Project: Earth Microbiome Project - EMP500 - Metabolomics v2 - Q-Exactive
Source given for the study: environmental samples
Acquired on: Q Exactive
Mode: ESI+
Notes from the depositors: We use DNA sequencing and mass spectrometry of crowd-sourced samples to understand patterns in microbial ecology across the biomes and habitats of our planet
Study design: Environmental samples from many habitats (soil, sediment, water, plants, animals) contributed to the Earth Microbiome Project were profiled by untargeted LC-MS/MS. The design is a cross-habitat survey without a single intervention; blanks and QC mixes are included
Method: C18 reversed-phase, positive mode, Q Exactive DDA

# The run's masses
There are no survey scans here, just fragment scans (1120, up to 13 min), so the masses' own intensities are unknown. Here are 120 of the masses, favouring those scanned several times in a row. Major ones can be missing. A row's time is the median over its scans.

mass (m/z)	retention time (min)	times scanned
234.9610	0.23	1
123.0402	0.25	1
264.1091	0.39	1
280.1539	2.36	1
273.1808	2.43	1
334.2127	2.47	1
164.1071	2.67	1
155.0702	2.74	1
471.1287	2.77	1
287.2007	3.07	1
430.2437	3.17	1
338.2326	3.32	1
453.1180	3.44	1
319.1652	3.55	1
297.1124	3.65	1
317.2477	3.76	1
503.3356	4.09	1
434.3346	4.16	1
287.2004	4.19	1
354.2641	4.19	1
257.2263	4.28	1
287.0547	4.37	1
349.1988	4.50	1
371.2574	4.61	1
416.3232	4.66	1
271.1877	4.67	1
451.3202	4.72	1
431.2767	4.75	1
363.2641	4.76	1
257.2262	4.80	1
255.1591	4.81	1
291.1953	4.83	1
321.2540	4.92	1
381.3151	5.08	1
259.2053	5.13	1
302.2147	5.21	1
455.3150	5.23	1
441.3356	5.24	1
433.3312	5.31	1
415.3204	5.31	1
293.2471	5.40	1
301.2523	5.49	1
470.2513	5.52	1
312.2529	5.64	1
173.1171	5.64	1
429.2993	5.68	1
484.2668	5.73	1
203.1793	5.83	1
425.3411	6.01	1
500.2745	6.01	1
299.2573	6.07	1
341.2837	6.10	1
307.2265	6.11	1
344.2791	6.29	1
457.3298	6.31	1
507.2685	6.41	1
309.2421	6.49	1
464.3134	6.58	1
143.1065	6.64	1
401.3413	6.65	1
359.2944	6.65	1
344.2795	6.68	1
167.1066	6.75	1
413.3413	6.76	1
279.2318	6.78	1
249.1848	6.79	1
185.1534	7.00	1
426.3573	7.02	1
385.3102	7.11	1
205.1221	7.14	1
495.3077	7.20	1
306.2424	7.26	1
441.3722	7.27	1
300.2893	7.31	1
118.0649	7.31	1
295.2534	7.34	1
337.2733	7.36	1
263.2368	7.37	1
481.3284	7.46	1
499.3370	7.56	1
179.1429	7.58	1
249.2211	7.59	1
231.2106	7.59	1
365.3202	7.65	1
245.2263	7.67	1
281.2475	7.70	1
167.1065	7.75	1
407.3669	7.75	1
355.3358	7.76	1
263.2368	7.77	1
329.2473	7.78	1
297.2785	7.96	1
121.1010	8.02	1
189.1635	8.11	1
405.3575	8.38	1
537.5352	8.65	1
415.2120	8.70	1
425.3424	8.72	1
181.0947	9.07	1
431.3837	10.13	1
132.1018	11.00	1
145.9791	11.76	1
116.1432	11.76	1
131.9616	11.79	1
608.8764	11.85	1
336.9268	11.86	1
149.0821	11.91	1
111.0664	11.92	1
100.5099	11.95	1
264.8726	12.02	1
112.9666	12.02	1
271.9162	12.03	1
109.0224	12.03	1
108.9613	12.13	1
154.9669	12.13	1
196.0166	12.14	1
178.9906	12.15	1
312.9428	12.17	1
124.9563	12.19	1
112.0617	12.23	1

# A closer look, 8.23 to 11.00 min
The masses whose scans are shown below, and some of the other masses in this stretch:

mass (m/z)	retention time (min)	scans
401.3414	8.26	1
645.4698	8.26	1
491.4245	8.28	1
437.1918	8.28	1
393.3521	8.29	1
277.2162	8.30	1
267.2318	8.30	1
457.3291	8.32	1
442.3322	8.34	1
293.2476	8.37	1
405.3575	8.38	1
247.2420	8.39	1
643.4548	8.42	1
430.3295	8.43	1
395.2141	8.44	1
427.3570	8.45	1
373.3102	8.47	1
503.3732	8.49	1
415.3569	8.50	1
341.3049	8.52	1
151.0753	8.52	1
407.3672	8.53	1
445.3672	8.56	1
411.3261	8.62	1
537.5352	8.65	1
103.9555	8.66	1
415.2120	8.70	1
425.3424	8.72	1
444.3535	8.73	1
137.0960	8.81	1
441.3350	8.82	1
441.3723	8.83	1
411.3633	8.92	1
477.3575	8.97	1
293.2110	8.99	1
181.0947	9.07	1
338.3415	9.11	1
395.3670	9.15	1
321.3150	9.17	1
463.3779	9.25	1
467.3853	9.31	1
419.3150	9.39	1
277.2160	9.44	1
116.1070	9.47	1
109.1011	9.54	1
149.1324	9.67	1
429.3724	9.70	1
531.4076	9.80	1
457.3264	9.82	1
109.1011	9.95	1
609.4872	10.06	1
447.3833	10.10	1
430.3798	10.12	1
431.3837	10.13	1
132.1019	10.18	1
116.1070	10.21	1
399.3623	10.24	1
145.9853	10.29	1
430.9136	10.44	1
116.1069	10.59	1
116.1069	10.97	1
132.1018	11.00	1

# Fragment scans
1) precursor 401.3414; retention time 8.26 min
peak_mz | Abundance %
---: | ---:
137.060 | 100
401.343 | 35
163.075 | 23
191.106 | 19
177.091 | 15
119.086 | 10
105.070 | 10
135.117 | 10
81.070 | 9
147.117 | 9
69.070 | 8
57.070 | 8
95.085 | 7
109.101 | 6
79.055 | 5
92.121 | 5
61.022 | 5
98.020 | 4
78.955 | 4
The ion is C27H45O2+.
Annotated peaks:
401.343 = C27H45O2+ (precursor)
191.106 = C12H15O2+
177.091 = C11H13O2+
163.075 = C10H11O2+
147.117 = C11H15+
137.060 = C8H9O2+
119.086 = C9H11+
109.101 = C8H13+
105.070 = C8H9+
95.085 = C7H11+
81.070 = C6H9+
79.055 = C6H7+
69.070 = C5H9+
57.070 = C4H9+

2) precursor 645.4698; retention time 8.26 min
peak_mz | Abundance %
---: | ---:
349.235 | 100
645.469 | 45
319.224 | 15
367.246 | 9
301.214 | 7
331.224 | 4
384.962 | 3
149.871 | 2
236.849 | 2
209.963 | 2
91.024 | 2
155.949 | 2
Formula candidates: C37H66NaO7+, score 0.45. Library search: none.

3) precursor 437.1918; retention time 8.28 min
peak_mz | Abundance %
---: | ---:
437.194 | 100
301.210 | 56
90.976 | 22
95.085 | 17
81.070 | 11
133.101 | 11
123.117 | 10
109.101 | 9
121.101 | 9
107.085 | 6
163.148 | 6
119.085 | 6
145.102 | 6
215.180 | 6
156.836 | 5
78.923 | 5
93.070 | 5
Best ion formula, uncertain: C24H30NaO6+. Another ion of the same compound would help confirm this.
Annotated peaks:
437.194 = C24H30NaO6+ (precursor)
215.180 = C16H23+
163.148 = C12H19+
145.102 = C11H13+
133.101 = C10H13+
123.117 = C9H15+
119.085 = C9H11+
109.101 = C8H13+
107.085 = C8H11+
95.085 = C7H11+
93.070 = C7H9+
81.070 = C6H9+

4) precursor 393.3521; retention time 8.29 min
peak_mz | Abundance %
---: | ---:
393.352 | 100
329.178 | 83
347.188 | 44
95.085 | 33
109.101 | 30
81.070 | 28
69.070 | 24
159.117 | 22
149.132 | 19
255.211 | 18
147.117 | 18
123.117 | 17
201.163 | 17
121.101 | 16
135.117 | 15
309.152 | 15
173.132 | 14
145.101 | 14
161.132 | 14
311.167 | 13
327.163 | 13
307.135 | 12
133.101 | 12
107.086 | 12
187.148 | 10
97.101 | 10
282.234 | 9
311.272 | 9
Best ion formula, uncertain: C29H45+. Another ion of the same compound would help confirm this.
Annotated peaks:
393.352 = C29H45+ (precursor)
282.234 = C21H30+•
255.211 = C19H27+
201.163 = C15H21+
187.148 = C14H19+
173.132 = C13H17+
161.132 = C12H17+
159.117 = C12H15+
149.132 = C11H17+
147.117 = C11H15+
145.101 = C11H13+
133.101 = C10H13+
123.117 = C9H15+
109.101 = C8H13+
107.086 = C8H11+
97.101 = C7H13+
95.085 = C7H11+
81.070 = C6H9+
69.070 = C5H9+

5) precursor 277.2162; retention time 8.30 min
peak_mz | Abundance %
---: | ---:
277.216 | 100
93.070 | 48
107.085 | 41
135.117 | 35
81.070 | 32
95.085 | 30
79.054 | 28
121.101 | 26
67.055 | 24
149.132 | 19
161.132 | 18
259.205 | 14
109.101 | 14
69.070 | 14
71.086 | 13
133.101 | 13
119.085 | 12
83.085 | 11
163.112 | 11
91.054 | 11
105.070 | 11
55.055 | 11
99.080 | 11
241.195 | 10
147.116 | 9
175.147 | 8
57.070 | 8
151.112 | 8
The ion is C18H29O2+.
Annotated peaks:
277.216 = C18H29O2+ (precursor)
259.205 = C18H27O+ loss of H2O
241.195 = C18H25+ loss of 2 H2O
175.147 = C13H19+
163.112 = C11H15O+
161.132 = C12H17+
151.112 = C10H15O+
149.132 = C11H17+
147.116 = C11H15+
133.101 = C10H13+
119.085 = C9H11+
109.101 = C8H13+
107.085 = C8H11+
105.070 = C8H9+
99.080 = C6H11O+
95.085 = C7H11+
93.070 = C7H9+
91.054 = C7H7+
83.085 = C6H11+
81.070 = C6H9+
79.054 = C6H7+
71.086 = C5H11+
69.070 = C5H9+
67.055 = C5H7+
57.070 = C4H9+
55.055 = C4H7+

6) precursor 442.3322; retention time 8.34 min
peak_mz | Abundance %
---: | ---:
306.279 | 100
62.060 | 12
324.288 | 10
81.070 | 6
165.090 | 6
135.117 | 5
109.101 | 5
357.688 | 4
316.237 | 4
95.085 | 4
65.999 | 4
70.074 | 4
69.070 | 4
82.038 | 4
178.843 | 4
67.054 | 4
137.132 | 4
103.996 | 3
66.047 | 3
Fragments with one fitting formula: 81.070 C6H9+, 62.060 C2H8NO+. Formula candidates: C28H44NO3+, score 0.39. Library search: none.

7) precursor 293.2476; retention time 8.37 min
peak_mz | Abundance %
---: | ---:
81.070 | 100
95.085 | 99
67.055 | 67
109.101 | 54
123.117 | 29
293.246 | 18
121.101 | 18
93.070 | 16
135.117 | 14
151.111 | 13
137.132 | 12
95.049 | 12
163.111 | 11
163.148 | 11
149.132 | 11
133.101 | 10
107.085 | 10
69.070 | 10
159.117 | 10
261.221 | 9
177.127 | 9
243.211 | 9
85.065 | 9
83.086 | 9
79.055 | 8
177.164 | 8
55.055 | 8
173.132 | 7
A weak lead: FA 18:3 methyl ester, C19H32O2, [M+H]+.
Annotated peaks:
293.246 = C19H33O2+ (precursor)
261.221 = C18H29O+ loss of CH4O
243.211 = C18H27+
177.164 = C13H21+
177.127 = C12H17O+
163.148 = C12H19+
163.111 = C11H15O+
159.117 = C12H15+
151.111 = C10H15O+
149.132 = C11H17+
137.132 = C10H17+
133.101 = C10H13+
123.117 = C9H15+
109.101 = C8H13+
107.085 = C8H11+
95.085 = C7H11+
95.049 = C6H7O+
93.070 = C7H9+
85.065 = C5H9O+
83.086 = C6H11+
81.070 = C6H9+
79.055 = C6H7+
69.070 = C5H9+
67.055 = C5H7+
55.055 = C4H7+

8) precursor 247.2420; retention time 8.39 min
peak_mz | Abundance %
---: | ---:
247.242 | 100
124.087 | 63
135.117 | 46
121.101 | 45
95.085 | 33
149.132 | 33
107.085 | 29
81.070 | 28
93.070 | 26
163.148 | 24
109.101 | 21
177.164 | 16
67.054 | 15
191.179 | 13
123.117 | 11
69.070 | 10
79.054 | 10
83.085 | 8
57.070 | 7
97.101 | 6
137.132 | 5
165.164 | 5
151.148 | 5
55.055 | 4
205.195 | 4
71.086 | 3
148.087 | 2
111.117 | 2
The ion is C18H31+.
Annotated peaks:
247.242 = C18H31+ (precursor)
205.195 = C15H25+ loss of C3H6
191.179 = C14H23+ loss of C4H8
177.164 = C13H21+ loss of C5H10
165.164 = C12H21+ loss of C6H10
163.148 = C12H19+ loss of C6H12
151.148 = C11H19+ loss of C7H12
149.132 = C11H17+ loss of C7H14
137.132 = C10H17+
123.117 = C9H15+
109.101 = C8H13+
107.085 = C8H11+
97.101 = C7H13+
95.085 = C7H11+
93.070 = C7H9+
83.085 = C6H11+
81.070 = C6H9+
79.054 = C6H7+
71.086 = C5H11+
69.070 = C5H9+
67.054 = C5H7+
57.070 = C4H9+
55.055 = C4H7+

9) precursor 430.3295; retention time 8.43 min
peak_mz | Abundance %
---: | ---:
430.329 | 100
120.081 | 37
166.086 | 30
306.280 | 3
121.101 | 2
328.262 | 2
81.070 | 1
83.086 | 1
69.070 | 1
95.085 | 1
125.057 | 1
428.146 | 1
A weak lead: FA 18:1 amide of phenylalanine, C27H43NO3, [M+H]+.
Annotated peaks:
430.329 = C27H44NO3+ (precursor)
328.262 = C22H34NO+
306.280 = C20H36NO+
166.086 = C9H12NO2+
120.081 = C8H10N+

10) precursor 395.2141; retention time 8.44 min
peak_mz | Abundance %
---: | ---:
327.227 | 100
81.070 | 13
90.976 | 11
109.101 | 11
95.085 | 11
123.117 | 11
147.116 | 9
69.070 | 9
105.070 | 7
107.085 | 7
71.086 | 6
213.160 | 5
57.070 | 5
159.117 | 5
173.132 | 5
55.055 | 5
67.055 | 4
Fragments with one fitting formula: 123.117 C9H15+, 109.101 C8H13+, 107.085 C8H11+, 105.070 C8H9+, 95.085 C7H11+, 81.070 C6H9+, 71.086 C5H11+, 69.070 C5H9+, 57.070 C4H9+. No confident formula. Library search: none.

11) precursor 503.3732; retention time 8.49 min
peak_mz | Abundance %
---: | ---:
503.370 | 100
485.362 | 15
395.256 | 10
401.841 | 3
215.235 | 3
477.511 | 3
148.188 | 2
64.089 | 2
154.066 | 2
Best ion formula, uncertain: C31H51O5+. Another ion of the same compound would help confirm this.

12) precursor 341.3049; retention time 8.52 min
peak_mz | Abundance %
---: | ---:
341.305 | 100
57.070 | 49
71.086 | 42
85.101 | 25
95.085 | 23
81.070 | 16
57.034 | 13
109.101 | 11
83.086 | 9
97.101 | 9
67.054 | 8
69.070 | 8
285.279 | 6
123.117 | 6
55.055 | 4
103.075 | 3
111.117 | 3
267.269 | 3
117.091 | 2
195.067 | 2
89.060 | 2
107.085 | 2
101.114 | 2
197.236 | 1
A weak lead: MG 18:0, C21H42O4, [M+H-H2O]+.
Annotated peaks:
341.305 = C21H41O3+ (precursor)
285.279 = C18H37O2+ loss of C3H4O
123.117 = C9H15+
111.117 = C8H15+
109.101 = C8H13+
103.075 = C5H11O2+
97.101 = C7H13+
95.085 = C7H11+
85.101 = C6H13+
83.086 = C6H11+
81.070 = C6H9+
71.086 = C5H11+
69.070 = C5H9+
67.054 = C5H7+
57.070 = C4H9+
57.034 = C3H5O+
55.055 = C4H7+

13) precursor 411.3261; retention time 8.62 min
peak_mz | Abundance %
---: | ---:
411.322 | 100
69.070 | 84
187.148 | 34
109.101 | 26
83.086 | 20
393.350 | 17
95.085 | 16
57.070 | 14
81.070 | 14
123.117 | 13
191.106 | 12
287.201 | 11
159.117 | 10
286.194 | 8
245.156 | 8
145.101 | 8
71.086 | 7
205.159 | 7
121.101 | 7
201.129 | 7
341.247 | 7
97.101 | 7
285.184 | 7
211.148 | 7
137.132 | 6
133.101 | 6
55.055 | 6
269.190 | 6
Fragments with one fitting formula: 159.117 C12H15+, 145.101 C11H13+, 137.132 C10H17+, 133.101 C10H13+, 123.117 C9H15+, 109.101 C8H13+, 97.101 C7H13+, 95.085 C7H11+, 83.086 C6H11+, 81.070 C6H9+, 71.086 C5H11+, 69.070 C5H9+. Formula candidates: C28H43O2+, score 0.49. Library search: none.

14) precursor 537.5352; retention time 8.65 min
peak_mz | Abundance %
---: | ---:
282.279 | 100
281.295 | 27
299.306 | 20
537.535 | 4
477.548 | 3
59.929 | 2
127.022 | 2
[M+H]+ of C34H68N2O2; probably N-[2-(hexadecanoylamino)ethyl]hexadecanamide, CCCCCCCCCCCCCCCC(=O)NCCNC(=O)CCCCCCCCCCCCCCC or a near isomer. Class: Fatty Acyls.
Annotated peaks:
537.535 = C34H69N2O2+ (precursor)
299.306 = C18H39N2O+
282.279 = C18H36NO+
281.295 = C18H37N2+

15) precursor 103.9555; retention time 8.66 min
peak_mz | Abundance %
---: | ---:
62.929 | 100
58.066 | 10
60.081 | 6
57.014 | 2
No confident formula. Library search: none.

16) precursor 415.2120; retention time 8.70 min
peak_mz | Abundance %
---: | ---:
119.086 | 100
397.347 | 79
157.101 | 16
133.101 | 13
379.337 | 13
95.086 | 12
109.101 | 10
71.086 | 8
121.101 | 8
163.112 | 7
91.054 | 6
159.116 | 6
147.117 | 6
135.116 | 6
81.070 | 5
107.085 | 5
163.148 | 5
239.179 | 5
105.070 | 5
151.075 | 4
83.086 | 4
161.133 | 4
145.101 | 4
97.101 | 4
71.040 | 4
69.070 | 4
Best ion formula, uncertain: C24H31O6+. This scan alone may not settle the call.
Annotated peaks:
239.179 = C18H23+
163.148 = C12H19+
163.112 = C11H15O+
161.133 = C12H17+
159.116 = C12H15+
157.101 = C12H13+
151.075 = C9H11O2+
147.117 = C11H15+
145.101 = C11H13+
133.101 = C10H13+
119.086 = C9H11+
109.101 = C8H13+
107.085 = C8H11+
105.070 = C8H9+
95.086 = C7H11+
91.054 = C7H7+
83.086 = C6H11+
81.070 = C6H9+
71.086 = C5H11+

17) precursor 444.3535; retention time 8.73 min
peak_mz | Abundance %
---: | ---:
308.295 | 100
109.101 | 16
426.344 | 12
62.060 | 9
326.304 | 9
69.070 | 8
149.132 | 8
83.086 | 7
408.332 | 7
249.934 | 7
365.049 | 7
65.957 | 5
Mass differences fit H2O to 426.344. Fragments with one fitting formula: 149.132 C11H17+, 109.101 C8H13+, 69.070 C5H9+, 62.060 C2H8NO+. No confident formula. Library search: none.

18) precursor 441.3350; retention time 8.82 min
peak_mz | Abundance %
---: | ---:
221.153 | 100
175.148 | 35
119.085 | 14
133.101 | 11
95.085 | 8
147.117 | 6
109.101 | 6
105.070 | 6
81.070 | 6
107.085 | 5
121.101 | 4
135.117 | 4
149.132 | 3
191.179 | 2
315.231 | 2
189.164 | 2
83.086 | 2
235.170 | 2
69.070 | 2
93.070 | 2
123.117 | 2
Formula candidates: C29H45O3+, score 0.51. If C29H45O3+: assigned product ions: 221.153 C14H21O2+, 175.148 C13H19+, 147.117 C11H15+, 133.101 C10H13+, 119.085 C9H11+, 109.101 C8H13+, 107.085 C8H11+, 105.070 C8H9+, 95.085 C7H11+, 81.070 C6H9+. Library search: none.

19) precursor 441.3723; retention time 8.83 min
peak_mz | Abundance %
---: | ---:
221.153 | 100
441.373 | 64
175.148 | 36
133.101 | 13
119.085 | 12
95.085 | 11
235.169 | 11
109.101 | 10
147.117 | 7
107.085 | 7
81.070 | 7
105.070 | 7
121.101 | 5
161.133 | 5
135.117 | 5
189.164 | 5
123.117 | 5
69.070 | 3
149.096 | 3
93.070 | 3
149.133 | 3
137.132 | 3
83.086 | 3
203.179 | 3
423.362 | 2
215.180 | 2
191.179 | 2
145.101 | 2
The ion is C30H49O2+. Class: Prenol lipids.
Annotated peaks:
441.373 = C30H49O2+ (precursor)
235.169 = C15H23O2+
221.153 = C14H21O2+
189.164 = C14H21+
175.148 = C13H19+
161.133 = C12H17+
147.117 = C11H15+
133.101 = C10H13+
123.117 = C9H15+
119.085 = C9H11+
109.101 = C8H13+
107.085 = C8H11+
105.070 = C8H9+
95.085 = C7H11+
81.070 = C6H9+

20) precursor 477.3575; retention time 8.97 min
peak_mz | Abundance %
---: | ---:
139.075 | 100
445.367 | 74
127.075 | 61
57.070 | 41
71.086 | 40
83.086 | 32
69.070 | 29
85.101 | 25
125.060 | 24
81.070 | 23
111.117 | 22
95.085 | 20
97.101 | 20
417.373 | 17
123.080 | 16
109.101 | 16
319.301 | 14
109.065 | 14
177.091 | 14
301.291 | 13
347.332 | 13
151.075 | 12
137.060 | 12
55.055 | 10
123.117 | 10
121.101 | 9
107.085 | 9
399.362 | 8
Best ion formula, uncertain: C29H49O5+. Another ion of the same compound would help confirm this.
Annotated peaks:
399.362 = C28H47O+ loss of CH2O4
177.091 = C11H13O2+
151.075 = C9H11O2+
139.075 = C8H11O2+
137.060 = C8H9O2+
127.075 = C7H11O2+
125.060 = C7H9O2+
123.117 = C9H15+
123.080 = C8H11O+
111.117 = C8H15+
109.101 = C8H13+
109.065 = C7H9O+
107.085 = C8H11+
97.101 = C7H13+
95.085 = C7H11+
85.101 = C6H13+
83.086 = C6H11+
81.070 = C6H9+
71.086 = C5H11+
69.070 = C5H9+
57.070 = C4H9+
55.055 = C4H7+

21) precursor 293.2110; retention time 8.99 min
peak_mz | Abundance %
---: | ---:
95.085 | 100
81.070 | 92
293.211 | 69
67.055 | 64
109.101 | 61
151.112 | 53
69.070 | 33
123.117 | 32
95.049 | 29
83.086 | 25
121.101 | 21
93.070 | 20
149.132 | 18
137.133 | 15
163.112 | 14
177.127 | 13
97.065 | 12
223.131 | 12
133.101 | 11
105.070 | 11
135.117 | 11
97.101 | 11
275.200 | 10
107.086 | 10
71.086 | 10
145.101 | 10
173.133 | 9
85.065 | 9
The ion is C18H29O3+. Class: Fatty Acyls.
Annotated peaks:
293.211 = C18H29O3+ (precursor)
275.200 = C18H27O2+ loss of H2O
177.127 = C12H17O+
173.133 = C13H17+
163.112 = C11H15O+
151.112 = C10H15O+
149.132 = C11H17+
145.101 = C11H13+
137.133 = C10H17+
133.101 = C10H13+
123.117 = C9H15+
109.101 = C8H13+
107.086 = C8H11+
105.070 = C8H9+
97.101 = C7H13+
97.065 = C6H9O+
95.085 = C7H11+
95.049 = C6H7O+
93.070 = C7H9+
85.065 = C5H9O+
83.086 = C6H11+
81.070 = C6H9+
71.086 = C5H11+
69.070 = C5H9+
67.055 = C5H7+

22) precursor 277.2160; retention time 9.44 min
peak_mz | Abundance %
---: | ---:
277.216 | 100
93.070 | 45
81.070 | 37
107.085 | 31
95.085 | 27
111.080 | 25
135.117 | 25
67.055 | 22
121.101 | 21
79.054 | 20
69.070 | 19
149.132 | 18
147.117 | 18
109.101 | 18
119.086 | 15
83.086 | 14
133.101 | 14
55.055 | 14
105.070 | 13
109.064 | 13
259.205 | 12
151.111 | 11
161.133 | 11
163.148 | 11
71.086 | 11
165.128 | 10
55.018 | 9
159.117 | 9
The ion is C18H29O2+.
Annotated peaks:
277.216 = C18H29O2+ (precursor)
259.205 = C18H27O+ loss of H2O
165.128 = C11H17O+
163.148 = C12H19+
161.133 = C12H17+
159.117 = C12H15+
151.111 = C10H15O+
149.132 = C11H17+
147.117 = C11H15+
133.101 = C10H13+
119.086 = C9H11+
111.080 = C7H11O+
109.101 = C8H13+
109.064 = C7H9O+
107.085 = C8H11+
105.070 = C8H9+
95.085 = C7H11+
93.070 = C7H9+
83.086 = C6H11+
81.070 = C6H9+
79.054 = C6H7+
71.086 = C5H11+
69.070 = C5H9+
67.055 = C5H7+
55.055 = C4H7+
55.018 = C3H3O+

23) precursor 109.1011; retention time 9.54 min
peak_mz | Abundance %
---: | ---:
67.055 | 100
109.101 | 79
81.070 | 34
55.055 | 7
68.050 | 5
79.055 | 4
The ion is C8H13+.
Annotated peaks:
109.101 = C8H13+ (precursor)
81.070 = C6H9+ loss of C2H4
67.055 = C5H7+ loss of C3H6
55.055 = C4H7+ loss of C4H6

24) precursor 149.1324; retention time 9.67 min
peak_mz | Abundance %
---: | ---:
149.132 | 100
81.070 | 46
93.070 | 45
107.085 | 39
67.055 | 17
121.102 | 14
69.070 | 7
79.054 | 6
The ion is C11H17+.
Annotated peaks:
149.132 = C11H17+ (precursor)
107.085 = C8H11+ loss of C3H6
93.070 = C7H9+ loss of C4H8
81.070 = C6H9+ loss of C5H8
79.054 = C6H7+ loss of C5H10
69.070 = C5H9+ loss of C6H8
67.055 = C5H7+ loss of C6H10

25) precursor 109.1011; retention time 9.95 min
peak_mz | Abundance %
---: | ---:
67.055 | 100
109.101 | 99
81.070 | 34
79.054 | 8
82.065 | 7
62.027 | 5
The ion is C8H13+.
Annotated peaks:
109.101 = C8H13+ (precursor)
81.070 = C6H9+ loss of C2H4
79.054 = C6H7+ loss of C2H6
67.055 = C5H7+ loss of C3H6

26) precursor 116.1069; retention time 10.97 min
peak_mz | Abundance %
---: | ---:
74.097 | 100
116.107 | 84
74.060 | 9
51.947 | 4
The ion is C6H14NO+. Class: Carboxylic acids and derivatives.
Annotated peaks:
116.107 = C6H14NO+ (precursor)
74.097 = C4H12N+ loss of C2H2O
74.060 = C3H8NO+ loss of C3H6

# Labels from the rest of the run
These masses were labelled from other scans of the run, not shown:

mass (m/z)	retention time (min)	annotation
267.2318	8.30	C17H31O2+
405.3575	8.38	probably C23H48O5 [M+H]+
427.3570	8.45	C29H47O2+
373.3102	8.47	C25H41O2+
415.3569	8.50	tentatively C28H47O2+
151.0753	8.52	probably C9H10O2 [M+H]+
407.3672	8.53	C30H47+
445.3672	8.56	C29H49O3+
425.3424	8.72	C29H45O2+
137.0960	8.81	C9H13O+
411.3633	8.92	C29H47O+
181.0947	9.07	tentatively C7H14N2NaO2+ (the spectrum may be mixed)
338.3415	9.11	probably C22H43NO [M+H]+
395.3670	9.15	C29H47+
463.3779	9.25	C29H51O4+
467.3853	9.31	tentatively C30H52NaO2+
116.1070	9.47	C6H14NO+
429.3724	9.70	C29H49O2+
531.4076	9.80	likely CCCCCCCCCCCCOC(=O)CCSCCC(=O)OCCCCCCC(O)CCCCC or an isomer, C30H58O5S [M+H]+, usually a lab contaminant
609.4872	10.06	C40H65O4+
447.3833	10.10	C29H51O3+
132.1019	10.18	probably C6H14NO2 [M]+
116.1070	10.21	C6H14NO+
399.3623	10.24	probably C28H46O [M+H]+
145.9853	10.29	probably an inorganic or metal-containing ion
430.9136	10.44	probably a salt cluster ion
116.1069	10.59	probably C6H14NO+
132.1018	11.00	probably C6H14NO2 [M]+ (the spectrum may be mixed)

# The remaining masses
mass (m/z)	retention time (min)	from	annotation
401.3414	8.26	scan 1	C27H45O2+
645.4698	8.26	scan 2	not assigned
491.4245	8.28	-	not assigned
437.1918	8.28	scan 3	tentatively C24H30NaO6+
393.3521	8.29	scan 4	tentatively C29H45+
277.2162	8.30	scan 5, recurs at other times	C18H29O2+ (perhaps background, or a peak's tail)
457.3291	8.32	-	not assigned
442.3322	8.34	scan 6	not assigned
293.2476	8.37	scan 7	tentatively FA 18:3 methyl ester, C19H32O2 [M+H]+
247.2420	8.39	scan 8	C18H31+
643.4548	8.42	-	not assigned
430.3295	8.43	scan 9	tentatively FA 18:1 amide of phenylalanine, C27H43NO3 [M+H]+
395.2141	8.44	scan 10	not assigned
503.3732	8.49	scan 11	tentatively C31H51O5+
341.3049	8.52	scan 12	tentatively MG 18:0, C21H42O4 [M+H-H2O]+
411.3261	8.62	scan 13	not assigned
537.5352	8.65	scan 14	likely N-[2-(hexadecanoylamino)ethyl]hexadecanamide or an isomer, C34H68N2O2 [M+H]+, usually a lab contaminant
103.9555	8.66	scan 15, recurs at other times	not assigned (perhaps background, or a peak's tail)
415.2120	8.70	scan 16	tentatively C24H31O6+
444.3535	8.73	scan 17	not assigned
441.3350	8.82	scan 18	not assigned
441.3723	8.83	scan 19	C30H49O2+
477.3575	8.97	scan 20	tentatively C29H49O5+
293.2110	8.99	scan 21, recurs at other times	C18H29O3+ (perhaps background, or a peak's tail)
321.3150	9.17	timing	probably [M+H-NH3]+ of the molecule that gives 338.3415 (C22H43NO)
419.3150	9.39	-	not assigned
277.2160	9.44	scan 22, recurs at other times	C18H29O2+ (perhaps background, or a peak's tail)
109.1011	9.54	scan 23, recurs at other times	C8H13+ (perhaps background, or a peak's tail)
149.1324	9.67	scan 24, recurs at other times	C11H17+ (perhaps background, or a peak's tail)
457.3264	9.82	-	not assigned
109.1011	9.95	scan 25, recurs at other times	C8H13+ (perhaps background, or a peak's tail)
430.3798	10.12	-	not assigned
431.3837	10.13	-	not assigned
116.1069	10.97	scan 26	C6H14NO+

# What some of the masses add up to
- At 9.11 min, 2 masses probably come from one molecule, C22H43NO: 338.3415 [M+H]+ and 321.3150 [M+H-NH3]+.